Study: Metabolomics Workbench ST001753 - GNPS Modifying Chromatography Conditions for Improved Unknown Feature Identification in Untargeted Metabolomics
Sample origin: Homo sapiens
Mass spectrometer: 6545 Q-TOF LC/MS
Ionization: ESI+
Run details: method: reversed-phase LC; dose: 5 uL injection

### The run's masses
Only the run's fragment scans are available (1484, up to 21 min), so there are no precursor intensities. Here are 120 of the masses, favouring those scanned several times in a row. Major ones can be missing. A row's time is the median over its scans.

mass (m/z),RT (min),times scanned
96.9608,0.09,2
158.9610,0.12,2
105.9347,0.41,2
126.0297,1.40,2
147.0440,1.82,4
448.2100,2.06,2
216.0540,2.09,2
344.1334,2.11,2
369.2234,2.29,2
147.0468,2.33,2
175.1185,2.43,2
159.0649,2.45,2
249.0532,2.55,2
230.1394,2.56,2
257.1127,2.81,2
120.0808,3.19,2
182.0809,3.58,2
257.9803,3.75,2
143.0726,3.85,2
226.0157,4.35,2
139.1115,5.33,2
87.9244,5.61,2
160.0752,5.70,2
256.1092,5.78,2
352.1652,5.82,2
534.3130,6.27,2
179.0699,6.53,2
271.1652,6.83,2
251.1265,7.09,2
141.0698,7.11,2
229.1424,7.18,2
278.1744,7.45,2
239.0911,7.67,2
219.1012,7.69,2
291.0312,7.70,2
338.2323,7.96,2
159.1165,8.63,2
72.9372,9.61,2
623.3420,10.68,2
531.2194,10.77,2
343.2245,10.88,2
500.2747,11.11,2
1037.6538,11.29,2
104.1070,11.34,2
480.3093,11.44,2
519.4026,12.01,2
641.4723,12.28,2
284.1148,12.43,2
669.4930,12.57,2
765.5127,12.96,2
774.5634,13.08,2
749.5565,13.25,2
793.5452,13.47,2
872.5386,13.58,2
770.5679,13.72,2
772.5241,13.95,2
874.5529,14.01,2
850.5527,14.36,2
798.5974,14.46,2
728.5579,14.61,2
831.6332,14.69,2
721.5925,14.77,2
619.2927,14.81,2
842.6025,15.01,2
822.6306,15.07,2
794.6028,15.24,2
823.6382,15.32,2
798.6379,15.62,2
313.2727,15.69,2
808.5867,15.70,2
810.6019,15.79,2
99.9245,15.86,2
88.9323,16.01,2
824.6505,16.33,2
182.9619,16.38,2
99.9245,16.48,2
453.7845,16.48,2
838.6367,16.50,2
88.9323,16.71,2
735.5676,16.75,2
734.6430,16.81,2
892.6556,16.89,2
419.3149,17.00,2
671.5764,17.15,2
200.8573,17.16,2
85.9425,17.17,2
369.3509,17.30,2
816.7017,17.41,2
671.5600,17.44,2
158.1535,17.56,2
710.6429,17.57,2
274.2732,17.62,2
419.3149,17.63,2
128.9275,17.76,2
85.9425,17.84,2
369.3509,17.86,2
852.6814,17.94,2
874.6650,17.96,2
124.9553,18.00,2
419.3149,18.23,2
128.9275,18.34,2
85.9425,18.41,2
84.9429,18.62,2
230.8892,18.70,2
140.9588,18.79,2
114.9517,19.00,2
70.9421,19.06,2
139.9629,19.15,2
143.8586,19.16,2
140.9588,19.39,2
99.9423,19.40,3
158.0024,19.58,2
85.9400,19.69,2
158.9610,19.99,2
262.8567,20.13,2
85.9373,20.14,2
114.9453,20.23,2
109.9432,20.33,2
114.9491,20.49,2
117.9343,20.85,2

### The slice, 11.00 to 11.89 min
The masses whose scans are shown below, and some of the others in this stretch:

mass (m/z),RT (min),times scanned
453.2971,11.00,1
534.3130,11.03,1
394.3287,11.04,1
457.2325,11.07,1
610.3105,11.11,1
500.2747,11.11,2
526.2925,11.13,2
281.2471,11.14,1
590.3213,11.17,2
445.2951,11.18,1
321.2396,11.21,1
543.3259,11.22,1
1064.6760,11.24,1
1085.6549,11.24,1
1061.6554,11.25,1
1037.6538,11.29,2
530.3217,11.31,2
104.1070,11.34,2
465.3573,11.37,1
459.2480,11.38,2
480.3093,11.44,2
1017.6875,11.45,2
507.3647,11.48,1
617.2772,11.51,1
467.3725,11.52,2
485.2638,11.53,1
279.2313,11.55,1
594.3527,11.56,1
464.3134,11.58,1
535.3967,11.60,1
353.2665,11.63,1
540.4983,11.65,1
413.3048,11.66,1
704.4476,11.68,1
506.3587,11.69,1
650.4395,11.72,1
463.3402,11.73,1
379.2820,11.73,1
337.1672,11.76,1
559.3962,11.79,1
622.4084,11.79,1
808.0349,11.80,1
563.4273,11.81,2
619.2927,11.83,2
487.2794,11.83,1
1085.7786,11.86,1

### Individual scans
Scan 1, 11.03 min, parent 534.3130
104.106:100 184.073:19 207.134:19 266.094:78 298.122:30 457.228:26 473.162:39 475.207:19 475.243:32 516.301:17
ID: Precursor loses H2O to 516.301. Fragments with one fitting formula: 104.106 C5H14NO+. Formula: undetermined. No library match.

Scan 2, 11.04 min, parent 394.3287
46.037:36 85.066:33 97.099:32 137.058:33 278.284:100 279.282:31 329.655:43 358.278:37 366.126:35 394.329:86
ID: Formula: undetermined. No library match.

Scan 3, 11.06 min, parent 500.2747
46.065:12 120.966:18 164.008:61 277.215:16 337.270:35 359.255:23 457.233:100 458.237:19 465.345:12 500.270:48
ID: Ion formula probably C23H44NNaO7P+. Likely class: Glycerophospholipids.
Annotated peaks: m/z 46.065 C2H8N+; m/z 164.008 C2H8NNaO4P+; m/z 277.215 C18H29O2+; m/z 337.270 C19H38NaO3+; m/z 359.255 C21H36NaO3+; m/z 457.233 C21H39NaO7P+; m/z 500.270 precursor

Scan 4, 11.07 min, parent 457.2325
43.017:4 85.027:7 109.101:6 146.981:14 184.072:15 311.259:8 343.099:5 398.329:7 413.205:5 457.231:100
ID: Fragments with one fitting formula: 109.101 C8H13+, 43.017 C2H3O+. Formula: undetermined. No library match.

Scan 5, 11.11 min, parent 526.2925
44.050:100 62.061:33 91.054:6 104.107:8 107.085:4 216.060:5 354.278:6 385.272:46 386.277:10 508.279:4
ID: LPE 22:6, C27H44NO7P, [M+H]+; lysophosphatidylethanolamine by its class-specific fragments.
Annotated peaks: m/z 44.050 C2H6N+; m/z 62.061 C2H8NO+; m/z 91.054 C7H7+; m/z 107.085 C8H11+; m/z 354.278 C24H36NO+; m/z 385.272 C25H37O3+

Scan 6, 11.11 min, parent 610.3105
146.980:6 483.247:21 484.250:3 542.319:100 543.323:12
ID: Ion formula probably C29H50NNaO9P+. Another ion of the same compound would help confirm this.
Annotated peaks: m/z 483.247 C23H41NaO7P+

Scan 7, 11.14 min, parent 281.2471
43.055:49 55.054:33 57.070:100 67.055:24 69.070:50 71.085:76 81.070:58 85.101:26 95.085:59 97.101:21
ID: The ion is C18H33O2+.
Annotated peaks: m/z 43.055 C3H7+; m/z 55.054 C4H7+; m/z 57.070 C4H9+; m/z 67.055 C5H7+; m/z 69.070 C5H9+; m/z 71.085 C5H11+; m/z 81.070 C6H9+; m/z 85.101 C6H13+; m/z 95.085 C7H11+; m/z 97.101 C7H13+

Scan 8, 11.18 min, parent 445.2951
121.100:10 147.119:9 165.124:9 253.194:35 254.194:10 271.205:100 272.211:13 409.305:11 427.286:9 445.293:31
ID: Ion formula probably C27H41O5+.
Annotated peaks: m/z 121.100 C9H13+; m/z 253.194 C19H25+; m/z 271.205 C19H27O+; m/z 445.293 precursor
Candidates for C27H40O5 [M+H]+, with the chance of each: CC12CCC3C(CC=C4CC(OC(=O)CCCCCCC(=O)O)CCC43C)C1CCC2=O, p=0.19; something else, p=0.81

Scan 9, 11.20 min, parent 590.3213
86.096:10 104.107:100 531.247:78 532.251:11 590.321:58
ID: Tentatively the lipid LPC 22:6 (C30H50NO7P, [M+Na]+).
Annotated peaks: m/z 86.096 C5H12N+; m/z 104.107 C5H14NO+; m/z 531.247 C27H41NaO7P+; m/z 590.321 precursor

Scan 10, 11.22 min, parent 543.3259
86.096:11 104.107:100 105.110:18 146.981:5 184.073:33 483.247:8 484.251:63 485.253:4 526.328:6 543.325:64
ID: Precursor loses C3H9N to 484.251. Fragments with one fitting formula: 104.107 C5H14NO+, 86.096 C5H12N+. Formula: undetermined. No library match.

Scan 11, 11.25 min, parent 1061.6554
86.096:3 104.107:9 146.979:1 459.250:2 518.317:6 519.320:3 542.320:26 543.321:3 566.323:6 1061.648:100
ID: Ion formula probably C52H100N2NaO14P2+.

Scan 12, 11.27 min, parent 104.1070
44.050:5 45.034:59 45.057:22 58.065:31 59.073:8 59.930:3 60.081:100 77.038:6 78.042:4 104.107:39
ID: [M]+, C5H14NO, C[N+](C)(C)CCO, Choline [level 2]. (Organonitrogen compounds).
Annotated peaks: m/z 44.050 C2H6N+; m/z 45.034 C2H5O+; m/z 58.065 C3H8N+ dimethyliminium; m/z 60.081 C3H10N+ protonated trimethylamine; m/z 104.107 precursor

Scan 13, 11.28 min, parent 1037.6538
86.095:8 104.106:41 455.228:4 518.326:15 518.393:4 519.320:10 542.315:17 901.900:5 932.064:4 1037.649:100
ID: Tentatively the lipid LPC 17:1 (C25H50NO7P, [2M+Na]+). Another ion of the same compound would help confirm this.
Annotated peaks: m/z 104.106 C5H14NO+; m/z 1037.649 precursor

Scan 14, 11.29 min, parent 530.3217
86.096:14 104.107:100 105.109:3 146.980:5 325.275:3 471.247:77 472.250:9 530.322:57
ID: Appears at about the same time as scan 13, and the two masses fit one molecule, C25H50NO7P, as [2M+Na]+ there and [M+Na]+ here. Tentatively the lipid LPC 17:1 (C25H50NO7P, [M+Na]+).
Annotated peaks: m/z 86.096 C5H12N+; m/z 104.107 C5H14NO+; m/z 471.247 C22H41NaO7P+; m/z 530.322 precursor

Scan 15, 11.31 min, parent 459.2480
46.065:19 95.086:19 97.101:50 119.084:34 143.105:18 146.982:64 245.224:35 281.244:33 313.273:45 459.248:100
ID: Ion formula probably C21H41NaO7P+. A better scan would help confirm this.
Annotated peaks: m/z 97.101 C7H13+; m/z 119.084 C9H11+; m/z 146.982 C2H5NaO4P+; m/z 281.244 C16H34NaO2+; m/z 313.273 C19H37O3+; m/z 459.248 precursor

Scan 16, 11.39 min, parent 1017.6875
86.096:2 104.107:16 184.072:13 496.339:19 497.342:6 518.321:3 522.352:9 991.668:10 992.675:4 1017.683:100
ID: Fragments with one fitting formula: 104.107 C5H14NO+, 86.096 C5H12N+. Formula: undetermined. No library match.

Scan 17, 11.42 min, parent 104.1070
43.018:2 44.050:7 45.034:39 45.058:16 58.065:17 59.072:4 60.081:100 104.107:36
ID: Putatively Choline (C5H14NO, [M]+): C[N+](C)(C)CCO. Class: Organonitrogen compounds.
Annotated peaks: m/z 44.050 C2H6N+; m/z 45.034 C2H5O+; m/z 58.065 C3H8N+ dimethyliminium; m/z 60.081 C3H10N+ protonated trimethylamine; m/z 104.107 precursor

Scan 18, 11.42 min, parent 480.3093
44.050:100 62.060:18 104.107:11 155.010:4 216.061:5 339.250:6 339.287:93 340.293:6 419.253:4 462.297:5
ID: lysophosphatidylethanolamine; LPE 18:1; C23H46NO7P; [M+H]+.
Annotated peaks: m/z 44.050 C2H6N+; m/z 62.060 C2H8NO+; m/z 339.287 C21H39O3+; m/z 462.297 C23H45NO6P+

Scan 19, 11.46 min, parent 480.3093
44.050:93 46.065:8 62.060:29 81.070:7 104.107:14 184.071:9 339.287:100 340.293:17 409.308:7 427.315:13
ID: The ion is C23H47NO7P+. Likely class: Glycerophospholipids.
Annotated peaks: m/z 44.050 C2H6N+; m/z 46.065 C2H8N+; m/z 62.060 C2H8NO+; m/z 81.070 C6H9+; m/z 104.107 C5H14NO+; m/z 339.287 C21H39O3+; m/z 409.308 C21H46O5P+

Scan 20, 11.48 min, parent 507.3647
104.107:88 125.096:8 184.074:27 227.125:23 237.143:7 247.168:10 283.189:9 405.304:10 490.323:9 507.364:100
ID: Fragments with one fitting formula: 125.096 C8H13O+, 104.107 C5H14NO+. Formula: undetermined. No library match.

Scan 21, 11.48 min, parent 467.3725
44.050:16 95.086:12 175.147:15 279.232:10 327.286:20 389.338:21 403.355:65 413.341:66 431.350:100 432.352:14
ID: Ion formula probably C28H51O5+. Another ion of the same compound would help confirm this.
Annotated peaks: m/z 95.086 C7H11+; m/z 175.147 C13H19+; m/z 279.232 C18H31O2+; m/z 403.355 C27H47O2+; m/z 413.341 C28H45O2+; m/z 431.350 C28H47O3+

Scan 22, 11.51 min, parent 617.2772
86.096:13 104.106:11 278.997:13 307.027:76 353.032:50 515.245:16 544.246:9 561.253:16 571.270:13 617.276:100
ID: Precursor loses CH2O2 to 571.270. Fragments with one fitting formula: 104.106 C5H14NO+, 86.096 C5H12N+. Formula: undetermined. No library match.

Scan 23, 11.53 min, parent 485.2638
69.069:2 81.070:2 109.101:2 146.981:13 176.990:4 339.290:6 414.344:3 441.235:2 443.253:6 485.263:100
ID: Precursor loses C2H2O to 443.253. Fragments with one fitting formula: 109.101 C8H13+, 81.070 C6H9+, 69.069 C5H9+. Formula: undetermined. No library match.

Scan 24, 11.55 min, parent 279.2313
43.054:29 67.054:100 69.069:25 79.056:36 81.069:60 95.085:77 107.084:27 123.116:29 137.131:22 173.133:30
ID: Fragments with one fitting formula: 123.116 C9H15+, 95.085 C7H11+, 69.069 C5H9+, 67.054 C5H7+, 43.054 C3H7+. Formula: undetermined. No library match.

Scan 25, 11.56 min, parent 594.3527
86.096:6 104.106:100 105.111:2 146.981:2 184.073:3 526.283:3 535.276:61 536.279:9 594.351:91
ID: Tentatively the lipid LPC 22:4 (C30H54NO7P, [M+Na]+).
Annotated peaks: m/z 86.096 C5H12N+; m/z 104.106 C5H14NO+; m/z 535.276 C27H45NaO7P+; m/z 594.351 precursor

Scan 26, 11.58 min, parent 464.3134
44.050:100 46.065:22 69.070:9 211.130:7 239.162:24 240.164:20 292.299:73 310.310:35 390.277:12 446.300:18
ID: Probably LPE O-18:2, C23H46NO6P, as [M+H]+.
Annotated peaks: m/z 44.050 C2H6N+; m/z 46.065 C2H8N+; m/z 69.070 C5H9+; m/z 292.299 C20H38N+; m/z 310.310 C20H40NO+; m/z 390.277 C20H41NO4P+; m/z 446.300 C23H45NO5P+

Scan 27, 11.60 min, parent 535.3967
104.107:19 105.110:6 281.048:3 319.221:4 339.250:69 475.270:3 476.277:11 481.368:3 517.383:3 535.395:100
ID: Fragments with one fitting formula: 104.107 C5H14NO+. Formula: undetermined. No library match.

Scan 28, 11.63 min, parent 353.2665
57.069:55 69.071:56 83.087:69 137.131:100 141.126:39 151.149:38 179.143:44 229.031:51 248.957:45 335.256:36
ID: Precursor loses H2O to 335.256. Fragments with one fitting formula: 57.069 C4H9+. Formula: undetermined. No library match.

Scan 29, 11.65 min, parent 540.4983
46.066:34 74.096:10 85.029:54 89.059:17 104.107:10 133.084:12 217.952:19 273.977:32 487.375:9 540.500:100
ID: [M+H]+ of CAR 26:0, C33H65NO4 (rule-based lipid annotation).
Annotated peaks: m/z 46.066 C2H8N+; m/z 74.096 C4H12N+; m/z 85.029 C4H5O2+; m/z 104.107 C5H14NO+; m/z 540.500 precursor

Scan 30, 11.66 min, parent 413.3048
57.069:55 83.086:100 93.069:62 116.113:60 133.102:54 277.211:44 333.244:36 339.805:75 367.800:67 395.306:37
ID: Fragments with one fitting formula: 93.069 C7H9+, 83.086 C6H11+, 57.069 C4H9+. Formula: undetermined. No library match.

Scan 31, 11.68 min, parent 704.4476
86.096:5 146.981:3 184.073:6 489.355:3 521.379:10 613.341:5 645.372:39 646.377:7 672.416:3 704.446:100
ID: Precursor loses C3H9N to 645.372. Fragments with one fitting formula: 86.096 C5H12N+. Formula: undetermined. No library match.

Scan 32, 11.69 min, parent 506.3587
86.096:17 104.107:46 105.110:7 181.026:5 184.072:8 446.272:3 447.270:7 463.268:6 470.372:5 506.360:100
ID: The ion is C26H53NO6P+. Likely class: Glycerophospholipids.
Annotated peaks: m/z 86.096 C5H12N+; m/z 104.107 C5H14NO+; m/z 181.026 C5H10O5P+; m/z 184.072 C5H15NO4P+; m/z 506.360 precursor

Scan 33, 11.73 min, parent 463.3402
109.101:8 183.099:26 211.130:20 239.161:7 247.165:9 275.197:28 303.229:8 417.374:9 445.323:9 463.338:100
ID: Fragments with one fitting formula: 109.101 C8H13+. Formula: undetermined. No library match.

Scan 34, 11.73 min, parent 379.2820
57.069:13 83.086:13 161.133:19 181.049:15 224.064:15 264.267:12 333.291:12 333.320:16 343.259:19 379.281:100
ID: Ion formula probably C21H40NaO4+.

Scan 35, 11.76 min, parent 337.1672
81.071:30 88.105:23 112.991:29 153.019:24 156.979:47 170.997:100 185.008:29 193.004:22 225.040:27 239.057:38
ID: Formula: undetermined. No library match.

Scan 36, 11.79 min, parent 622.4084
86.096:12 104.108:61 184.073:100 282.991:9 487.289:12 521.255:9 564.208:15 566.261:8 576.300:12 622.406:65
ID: Probably PC 23:1;O, C31H60NO9P, as [M+H]+.
Annotated peaks: m/z 86.096 C5H12N+; m/z 184.073 C5H15NO4P+; m/z 622.406 precursor

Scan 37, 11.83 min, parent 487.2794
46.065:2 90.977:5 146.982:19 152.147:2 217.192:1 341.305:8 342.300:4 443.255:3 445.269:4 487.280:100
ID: Tentatively the lipid LPA 20:1 (C23H45O7P, [M+Na]+).
Annotated peaks: m/z 146.982 C2H5NaO4P+; m/z 341.305 C21H41O3+; m/z 487.280 precursor

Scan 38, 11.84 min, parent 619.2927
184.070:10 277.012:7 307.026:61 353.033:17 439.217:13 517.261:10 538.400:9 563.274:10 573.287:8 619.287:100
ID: Precursor loses CH2O2 to 573.287. Tentative formulas, best first: C27H48NaO14+ 0.33. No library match.

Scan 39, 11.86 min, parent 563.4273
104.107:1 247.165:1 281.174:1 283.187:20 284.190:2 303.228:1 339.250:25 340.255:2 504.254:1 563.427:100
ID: Ion formula probably C32H60NaO6+.
Annotated peaks: m/z 247.165 C14H24NaO2+; m/z 283.187 C14H28NaO4+; m/z 339.250 C18H36NaO4+; m/z 563.427 precursor

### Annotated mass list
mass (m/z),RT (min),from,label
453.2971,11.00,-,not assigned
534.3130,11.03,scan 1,not assigned
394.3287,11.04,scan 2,not assigned
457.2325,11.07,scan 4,not assigned
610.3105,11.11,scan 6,tentatively C29H50NNaO9P+
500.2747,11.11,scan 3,tentatively C23H44NNaO7P+
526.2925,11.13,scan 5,"LPE 22:6, C27H44NO7P [M+H]+"
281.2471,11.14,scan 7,C18H33O2+
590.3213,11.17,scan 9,"tentatively LPC 22:6, C30H50NO7P [M+Na]+"
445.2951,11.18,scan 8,tentatively C27H41O5+
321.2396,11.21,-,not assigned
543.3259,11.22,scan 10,not assigned
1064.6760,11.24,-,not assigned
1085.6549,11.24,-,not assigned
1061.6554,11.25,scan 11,tentatively C52H100N2NaO14P2+
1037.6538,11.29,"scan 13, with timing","probably [2M+Na]+ of the molecule that gives 530.3217 (tentatively LPC 17:1), often an added standard"
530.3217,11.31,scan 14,"tentatively LPC 17:1, C25H50NO7P [M+Na]+, often an added standard"
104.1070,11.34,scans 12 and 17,"putatively Choline, C5H14NO [M]+"
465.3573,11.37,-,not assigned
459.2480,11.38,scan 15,tentatively C21H41NaO7P+
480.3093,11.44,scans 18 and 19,"LPE 18:1, C23H46NO7P [M+H]+"
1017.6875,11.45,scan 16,not assigned
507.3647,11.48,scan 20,not assigned
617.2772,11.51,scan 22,not assigned
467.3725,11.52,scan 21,tentatively C28H51O5+
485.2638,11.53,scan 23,not assigned
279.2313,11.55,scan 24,not assigned
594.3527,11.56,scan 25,"tentatively LPC 22:4, C30H54NO7P [M+Na]+"
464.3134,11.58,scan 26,"likely LPE O-18:2, C23H46NO6P [M+H]+"
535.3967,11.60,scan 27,not assigned
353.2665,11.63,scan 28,not assigned
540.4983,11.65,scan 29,"CAR 26:0, C33H65NO4 [M+H]+"
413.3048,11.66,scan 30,not assigned
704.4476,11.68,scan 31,not assigned
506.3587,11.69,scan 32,C26H53NO6P+
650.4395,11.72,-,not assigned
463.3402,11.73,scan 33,not assigned
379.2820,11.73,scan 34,tentatively C21H40NaO4+
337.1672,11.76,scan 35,not assigned
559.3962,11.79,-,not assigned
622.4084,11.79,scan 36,"likely PC 23:1;O, C31H60NO9P [M+H]+"
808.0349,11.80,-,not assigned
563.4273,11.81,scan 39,tentatively C32H60NaO6+
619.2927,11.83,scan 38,not assigned
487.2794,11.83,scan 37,"tentatively LPA 20:1, C23H45O7P [M+Na]+"
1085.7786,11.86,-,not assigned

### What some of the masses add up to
- At 11.31 min, 2 masses probably come from one molecule, tentatively LPC 17:1 (C25H50NO7P), often an added standard: 530.3217 [M+Na]+ and 1037.6538 [2M+Na]+.